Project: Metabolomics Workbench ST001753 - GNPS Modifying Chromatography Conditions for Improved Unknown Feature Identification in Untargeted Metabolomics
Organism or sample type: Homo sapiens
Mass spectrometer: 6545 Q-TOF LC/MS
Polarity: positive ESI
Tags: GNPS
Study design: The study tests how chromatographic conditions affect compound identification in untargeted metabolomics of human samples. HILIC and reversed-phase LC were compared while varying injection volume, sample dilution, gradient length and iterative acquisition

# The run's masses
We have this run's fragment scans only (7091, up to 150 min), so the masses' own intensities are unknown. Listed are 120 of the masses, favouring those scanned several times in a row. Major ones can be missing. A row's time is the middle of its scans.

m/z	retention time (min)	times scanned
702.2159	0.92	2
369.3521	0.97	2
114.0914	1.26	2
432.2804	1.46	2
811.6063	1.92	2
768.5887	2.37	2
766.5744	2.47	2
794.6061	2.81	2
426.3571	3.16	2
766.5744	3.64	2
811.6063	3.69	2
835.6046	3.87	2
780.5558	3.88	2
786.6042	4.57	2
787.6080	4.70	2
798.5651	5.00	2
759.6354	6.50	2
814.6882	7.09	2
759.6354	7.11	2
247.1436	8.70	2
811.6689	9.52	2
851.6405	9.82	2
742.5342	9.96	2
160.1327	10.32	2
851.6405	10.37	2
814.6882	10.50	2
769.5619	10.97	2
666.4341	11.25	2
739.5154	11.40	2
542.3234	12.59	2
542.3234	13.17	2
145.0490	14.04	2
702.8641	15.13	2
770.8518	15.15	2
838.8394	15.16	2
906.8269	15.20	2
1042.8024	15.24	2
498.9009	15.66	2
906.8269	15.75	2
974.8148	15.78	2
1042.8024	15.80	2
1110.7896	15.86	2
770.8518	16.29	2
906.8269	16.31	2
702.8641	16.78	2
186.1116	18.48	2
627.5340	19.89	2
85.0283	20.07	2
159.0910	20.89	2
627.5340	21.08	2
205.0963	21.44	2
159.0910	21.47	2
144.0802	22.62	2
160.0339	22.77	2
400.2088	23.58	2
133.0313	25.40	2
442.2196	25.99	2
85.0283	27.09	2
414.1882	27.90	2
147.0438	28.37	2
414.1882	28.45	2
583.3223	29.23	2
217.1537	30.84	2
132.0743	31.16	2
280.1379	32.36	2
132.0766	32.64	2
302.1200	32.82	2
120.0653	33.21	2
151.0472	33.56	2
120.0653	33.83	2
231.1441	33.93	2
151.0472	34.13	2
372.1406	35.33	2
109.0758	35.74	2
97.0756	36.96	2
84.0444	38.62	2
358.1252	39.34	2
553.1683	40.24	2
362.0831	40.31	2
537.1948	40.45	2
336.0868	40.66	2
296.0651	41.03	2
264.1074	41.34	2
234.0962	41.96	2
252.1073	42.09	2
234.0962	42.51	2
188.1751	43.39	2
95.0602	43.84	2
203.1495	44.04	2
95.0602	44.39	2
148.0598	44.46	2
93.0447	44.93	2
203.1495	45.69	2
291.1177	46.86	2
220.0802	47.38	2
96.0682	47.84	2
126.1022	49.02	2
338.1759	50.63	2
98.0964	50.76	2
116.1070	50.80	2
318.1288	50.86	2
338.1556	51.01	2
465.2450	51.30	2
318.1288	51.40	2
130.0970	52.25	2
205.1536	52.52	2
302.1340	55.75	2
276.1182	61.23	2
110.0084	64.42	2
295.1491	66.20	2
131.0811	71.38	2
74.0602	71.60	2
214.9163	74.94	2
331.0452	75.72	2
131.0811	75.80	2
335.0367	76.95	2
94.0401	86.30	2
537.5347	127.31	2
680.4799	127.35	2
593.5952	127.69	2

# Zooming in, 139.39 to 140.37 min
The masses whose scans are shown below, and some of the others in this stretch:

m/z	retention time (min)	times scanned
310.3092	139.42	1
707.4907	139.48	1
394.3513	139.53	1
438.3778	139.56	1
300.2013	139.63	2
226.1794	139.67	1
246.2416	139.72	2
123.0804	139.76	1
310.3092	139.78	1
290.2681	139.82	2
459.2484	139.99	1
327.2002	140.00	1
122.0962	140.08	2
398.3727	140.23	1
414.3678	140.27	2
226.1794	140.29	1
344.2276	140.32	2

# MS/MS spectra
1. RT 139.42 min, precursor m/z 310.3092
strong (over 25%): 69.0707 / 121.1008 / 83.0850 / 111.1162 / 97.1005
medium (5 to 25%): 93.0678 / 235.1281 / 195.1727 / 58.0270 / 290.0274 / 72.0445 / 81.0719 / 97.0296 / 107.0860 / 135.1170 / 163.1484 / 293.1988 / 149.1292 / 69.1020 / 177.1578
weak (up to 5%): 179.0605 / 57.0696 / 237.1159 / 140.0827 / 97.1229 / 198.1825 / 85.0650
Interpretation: Ion C20H40NO+, likely [M+H]+ of C20H39NO; structure open. (p = 0.84).
Assigned peaks:
69.0707 C5H9+
72.0445 C3H6NO+
83.0850 C6H11+
97.1005 C7H13+
107.0860 C8H11+
111.1162 C8H15+
121.1008 C9H13+
135.1170 C10H15+
163.1484 C12H19+
195.1727 C13H23O+

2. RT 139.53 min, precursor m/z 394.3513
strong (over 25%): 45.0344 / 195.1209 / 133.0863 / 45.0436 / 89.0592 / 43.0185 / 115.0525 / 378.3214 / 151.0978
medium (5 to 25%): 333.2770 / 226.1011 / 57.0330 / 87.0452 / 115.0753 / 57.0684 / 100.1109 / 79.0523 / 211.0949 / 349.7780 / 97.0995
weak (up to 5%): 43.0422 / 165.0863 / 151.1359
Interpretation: Best ion formula, uncertain: C21H48NO5+. This spectrum alone may not be enough to confirm it. (p = 0.53).
Assigned peaks:
43.0185 C2H3O+
45.0344 C2H5O+
57.0330 C3H5O+
87.0452 C4H7O2+
115.0753 C6H11O2+
378.3214 C20H44NO5+ (loss of CH4)

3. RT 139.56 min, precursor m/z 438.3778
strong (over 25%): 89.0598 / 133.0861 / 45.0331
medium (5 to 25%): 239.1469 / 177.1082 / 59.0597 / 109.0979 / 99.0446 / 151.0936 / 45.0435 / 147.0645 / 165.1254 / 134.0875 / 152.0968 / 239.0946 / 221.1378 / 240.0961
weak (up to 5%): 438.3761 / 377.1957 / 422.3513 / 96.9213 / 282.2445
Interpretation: [M+NH4]+ of C23H48O6; a weak lead is 2-[2-[2-[2-(2-tridecoxyethoxy)ethoxy]ethoxy]ethoxy]ethanol, CCCCCCCCCCCCCOCCOCCOCCOCCOCCO or something close to it. (p = 0.51).
Structure candidates for C23H48O6 [M+NH4]+, most likely first:
2-[2-[2-[2-(2-tridecoxyethoxy)ethoxy]ethoxy]ethoxy]ethanol, CCCCCCCCCCCCCOCCOCCOCCOCCOCCO 18%
CCCCCCCCCCCC(C)OCCOCCOCCOCCOCCO (in silico) 5%
something else 77%
Assigned peaks:
45.0331 C2H5O+
99.0446 C5H7O2+
147.0645 C6H11O4+
239.1469 C10H23O6+
438.3761 C23H52NO6+ (precursor)

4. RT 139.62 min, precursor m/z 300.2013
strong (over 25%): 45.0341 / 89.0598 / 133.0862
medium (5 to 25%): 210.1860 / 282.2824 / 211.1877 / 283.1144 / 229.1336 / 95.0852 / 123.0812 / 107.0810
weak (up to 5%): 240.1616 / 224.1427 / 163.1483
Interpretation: Likely Hexaethylene glycol, OCCOCCOCCOCCOCCOCCO (C12H26O7, [M+NH4]+). (p = 0.88).
Structure candidates for C12H26O7 [M+NH4]+, most likely first:
Hexaethylene glycol, OCCOCCOCCOCCOCCOCCO 88%
something else 12%
Assigned peaks:
45.0341 C2H5O+
89.0598 C4H9O2+
95.0852 C7H11+
123.0812 C8H11O+
133.0862 C6H13O3+

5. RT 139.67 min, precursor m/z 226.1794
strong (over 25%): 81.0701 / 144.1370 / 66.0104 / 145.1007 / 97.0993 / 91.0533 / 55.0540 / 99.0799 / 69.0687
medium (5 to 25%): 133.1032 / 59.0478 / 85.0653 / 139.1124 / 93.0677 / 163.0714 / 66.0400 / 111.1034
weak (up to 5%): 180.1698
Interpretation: Ion C13H24NO2+, likely [M+H]+ of C13H23NO2; structure open. (p = 0.79).
Structure candidates for C13H23NO2 [M+H]+, most likely first:
2-piperidin-4-ylpropan-2-yl (E)-2-methylbut-2-enoate, CC=C(C)C(=O)OC(C)(C)C1CCNCC1 9%
2-piperidin-4-ylpropan-2-yl 3-methylbut-2-enoate, CC(C)=CC(=O)OC(C)(C)C1CCNCC1 4%
something else 87%
Assigned peaks:
55.0540 C4H7+
66.0104 C4H2O+•
69.0687 C5H9+
81.0701 C6H9+
85.0653 C5H9O+
91.0533 C7H7+
99.0799 C6H11O+
139.1124 C9H15O+ (loss of C4H9NO)
144.1370 C8H18NO+ (loss of C5H6O)
145.1007 C11H13+

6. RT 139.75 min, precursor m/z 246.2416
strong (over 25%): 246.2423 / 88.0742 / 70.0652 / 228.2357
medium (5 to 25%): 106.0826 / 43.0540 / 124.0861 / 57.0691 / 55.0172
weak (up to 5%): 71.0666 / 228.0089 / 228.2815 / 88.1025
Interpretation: Best ion formula, uncertain: C14H32NO2+. A better scan would help confirm this.

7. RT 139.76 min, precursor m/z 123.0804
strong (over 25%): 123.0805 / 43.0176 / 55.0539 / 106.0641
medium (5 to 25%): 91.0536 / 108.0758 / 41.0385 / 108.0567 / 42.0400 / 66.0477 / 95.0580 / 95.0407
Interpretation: Best ion formula, uncertain: C8H11O+. (p = 0.86).
Assigned peaks:
41.0385 C3H5+ (loss of C5H6O)
43.0176 C2H3O+ (loss of C6H8)
55.0539 C4H7+ (loss of C4H4O)
91.0536 C7H7+ (loss of CH4O)
108.0567 C7H8O+•
123.0805 C8H11O+ (precursor)

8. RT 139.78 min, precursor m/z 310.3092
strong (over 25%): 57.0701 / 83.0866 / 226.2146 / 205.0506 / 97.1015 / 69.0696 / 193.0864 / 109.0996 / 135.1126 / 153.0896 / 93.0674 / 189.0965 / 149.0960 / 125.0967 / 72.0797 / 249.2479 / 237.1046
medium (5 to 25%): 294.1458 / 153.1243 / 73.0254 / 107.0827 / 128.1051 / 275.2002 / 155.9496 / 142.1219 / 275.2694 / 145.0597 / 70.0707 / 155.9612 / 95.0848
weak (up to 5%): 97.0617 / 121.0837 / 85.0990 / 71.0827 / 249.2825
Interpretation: Tentatively the lipid FA 20:1 amide (C20H39NO, [M+H]+). Some main peaks are unassigned, so the spectrum may be mixed.

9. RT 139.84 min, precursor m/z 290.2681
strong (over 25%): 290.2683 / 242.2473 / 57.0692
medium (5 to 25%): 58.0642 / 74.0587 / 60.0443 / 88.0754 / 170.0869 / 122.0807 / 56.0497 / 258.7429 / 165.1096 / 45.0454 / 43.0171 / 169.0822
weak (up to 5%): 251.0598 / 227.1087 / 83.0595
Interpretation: [M+H]+ of C16H35NO3; a weak lead is N,N-bis(2-hydroxyethyl)dodecan-1-amine oxide, CCCCCCCCCCCC[N+]([O-])(CCO)CCO or something close to it. (p = 0.65).
Assigned peaks:
43.0171 C2H3O+
56.0497 C3H6N+
57.0692 C4H9+
58.0642 C3H8N+
60.0443 C2H6NO+
88.0754 C4H10NO+
122.0807 C4H12NO3+
242.2473 C15H32NO+ (loss of CH4O2)
290.2683 C16H36NO3+ (precursor)

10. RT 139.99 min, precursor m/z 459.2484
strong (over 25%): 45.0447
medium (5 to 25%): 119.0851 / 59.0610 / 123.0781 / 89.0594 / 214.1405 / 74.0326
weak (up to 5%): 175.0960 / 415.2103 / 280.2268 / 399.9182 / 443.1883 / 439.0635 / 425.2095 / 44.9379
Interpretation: Best ion formula, uncertain: C25H35N2O6+. This spectrum alone may not be enough to confirm it. (p = 0.60).
Assigned peaks:
59.0610 C2H7N2+
119.0851 C9H11+
175.0960 C8H15O4+

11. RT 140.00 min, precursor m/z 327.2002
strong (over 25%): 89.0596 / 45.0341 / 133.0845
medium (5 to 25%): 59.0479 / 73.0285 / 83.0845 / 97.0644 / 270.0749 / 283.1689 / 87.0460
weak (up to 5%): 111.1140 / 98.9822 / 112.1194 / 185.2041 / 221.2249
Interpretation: Likely heptaethylene glycol, OCCOCCOCCOCCOCCOCCOCCO (C14H30O8, [M+H]+). (p = 0.89).
Structure candidates for C14H30O8 [M+H]+, most likely first:
heptaethylene glycol, OCCOCCOCCOCCOCCOCCOCCO 89%
something else 11%
Assigned peaks:
45.0341 C2H5O+
59.0479 C3H7O+
73.0285 C3H5O2+
83.0845 C6H11+
89.0596 C4H9O2+
97.0644 C6H9O+

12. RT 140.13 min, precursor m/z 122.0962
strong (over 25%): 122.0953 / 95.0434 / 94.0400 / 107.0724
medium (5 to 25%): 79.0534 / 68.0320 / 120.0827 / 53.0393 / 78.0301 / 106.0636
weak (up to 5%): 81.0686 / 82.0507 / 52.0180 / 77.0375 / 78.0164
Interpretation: Ion C8H12N+, likely [M+H]+ of C8H11N; structure open.

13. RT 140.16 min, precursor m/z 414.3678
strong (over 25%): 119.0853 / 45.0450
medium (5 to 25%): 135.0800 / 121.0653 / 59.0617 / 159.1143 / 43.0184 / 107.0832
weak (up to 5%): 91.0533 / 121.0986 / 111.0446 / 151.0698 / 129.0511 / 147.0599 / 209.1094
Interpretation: Tentative formulas, best first: C23H48N3O3+ 0.55. Top candidate: [M+H]+ of C23H47N3O3. Assuming C23H48N3O3+: assigned product ions: 135.0800 C9H11O+, 121.0653 C8H9O+, 119.0853 C9H11+, 91.0533 C7H7+, 43.0184 C2H3O+. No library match.

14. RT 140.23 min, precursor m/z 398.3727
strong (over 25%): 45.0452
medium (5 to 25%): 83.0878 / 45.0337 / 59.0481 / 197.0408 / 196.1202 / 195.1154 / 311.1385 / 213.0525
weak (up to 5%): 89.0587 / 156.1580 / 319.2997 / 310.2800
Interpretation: Small ions: 59.0481 C3H7O+, 45.0337 C2H5O+. Tentative formulas, best first: C23H48N3O2+ 0.39. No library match.

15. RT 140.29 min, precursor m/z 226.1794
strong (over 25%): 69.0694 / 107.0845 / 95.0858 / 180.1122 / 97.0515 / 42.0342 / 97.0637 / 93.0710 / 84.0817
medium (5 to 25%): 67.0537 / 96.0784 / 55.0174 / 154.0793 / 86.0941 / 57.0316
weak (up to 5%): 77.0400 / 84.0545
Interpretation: Ion C13H24NO2+, likely [M+H]+ of C13H23NO2; structure open. (p = 0.76).
Assigned peaks:
42.0342 C2H4N+
55.0174 C3H3O+
67.0537 C5H7+
69.0694 C5H9+
84.0817 C5H10N+
93.0710 C7H9+
95.0858 C7H11+
97.0637 C6H9O+
107.0845 C8H11+

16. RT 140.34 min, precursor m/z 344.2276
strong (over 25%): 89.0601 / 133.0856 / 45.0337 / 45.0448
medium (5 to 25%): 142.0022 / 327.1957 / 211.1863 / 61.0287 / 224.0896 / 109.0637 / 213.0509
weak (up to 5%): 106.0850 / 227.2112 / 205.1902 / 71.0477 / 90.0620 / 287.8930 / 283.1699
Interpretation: Small ions: 89.0601 C4H9O2+, 61.0287 C2H5O2+, 45.0337 C2H5O+. No confident formula. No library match.

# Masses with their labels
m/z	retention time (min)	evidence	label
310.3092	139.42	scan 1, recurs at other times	probably C20H39NO [M+H]+ (perhaps background, or a peak's tail)
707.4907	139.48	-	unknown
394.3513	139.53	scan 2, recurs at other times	tentatively C21H48NO5+ (perhaps background, or a peak's tail)
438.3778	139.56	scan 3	tentatively 2-[2-[2-[2-(2-tridecoxyethoxy)ethoxy]ethoxy]ethoxy]ethanol or an isomer, C23H48O6 [M+NH4]+, usually a lab contaminant
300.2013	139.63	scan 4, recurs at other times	likely Hexaethylene glycol, C12H26O7 [M+NH4]+, usually a lab contaminant (perhaps background, or a peak's tail)
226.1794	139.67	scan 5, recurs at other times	probably C13H23NO2 [M+H]+ (perhaps background, or a peak's tail)
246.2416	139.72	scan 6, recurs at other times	tentatively C14H32NO2+ (perhaps background, or a peak's tail)
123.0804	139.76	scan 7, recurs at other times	tentatively C8H11O+ (perhaps background, or a peak's tail)
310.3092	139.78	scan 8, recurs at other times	tentatively FA 20:1 amide, C20H39NO [M+H]+ (the spectrum may be mixed) (perhaps background, or a peak's tail)
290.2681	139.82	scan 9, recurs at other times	tentatively N,N-bis(2-hydroxyethyl)dodecan-1-amine oxide or an isomer, C16H35NO3 [M+H]+, usually a lab contaminant (perhaps background, or a peak's tail)
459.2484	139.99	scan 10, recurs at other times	tentatively C25H35N2O6+ (perhaps background, or a peak's tail)
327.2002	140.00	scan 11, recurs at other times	likely heptaethylene glycol, C14H30O8 [M+H]+, usually a lab contaminant (perhaps background, or a peak's tail)
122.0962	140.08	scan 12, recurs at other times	probably C8H11N [M+H]+ (perhaps background, or a peak's tail)
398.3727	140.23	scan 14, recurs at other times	unknown (perhaps background, or a peak's tail)
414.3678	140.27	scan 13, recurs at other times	unknown (perhaps background, or a peak's tail)
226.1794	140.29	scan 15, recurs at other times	probably C13H23NO2 [M+H]+ (perhaps background, or a peak's tail)
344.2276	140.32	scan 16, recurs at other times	unknown (perhaps background, or a peak's tail)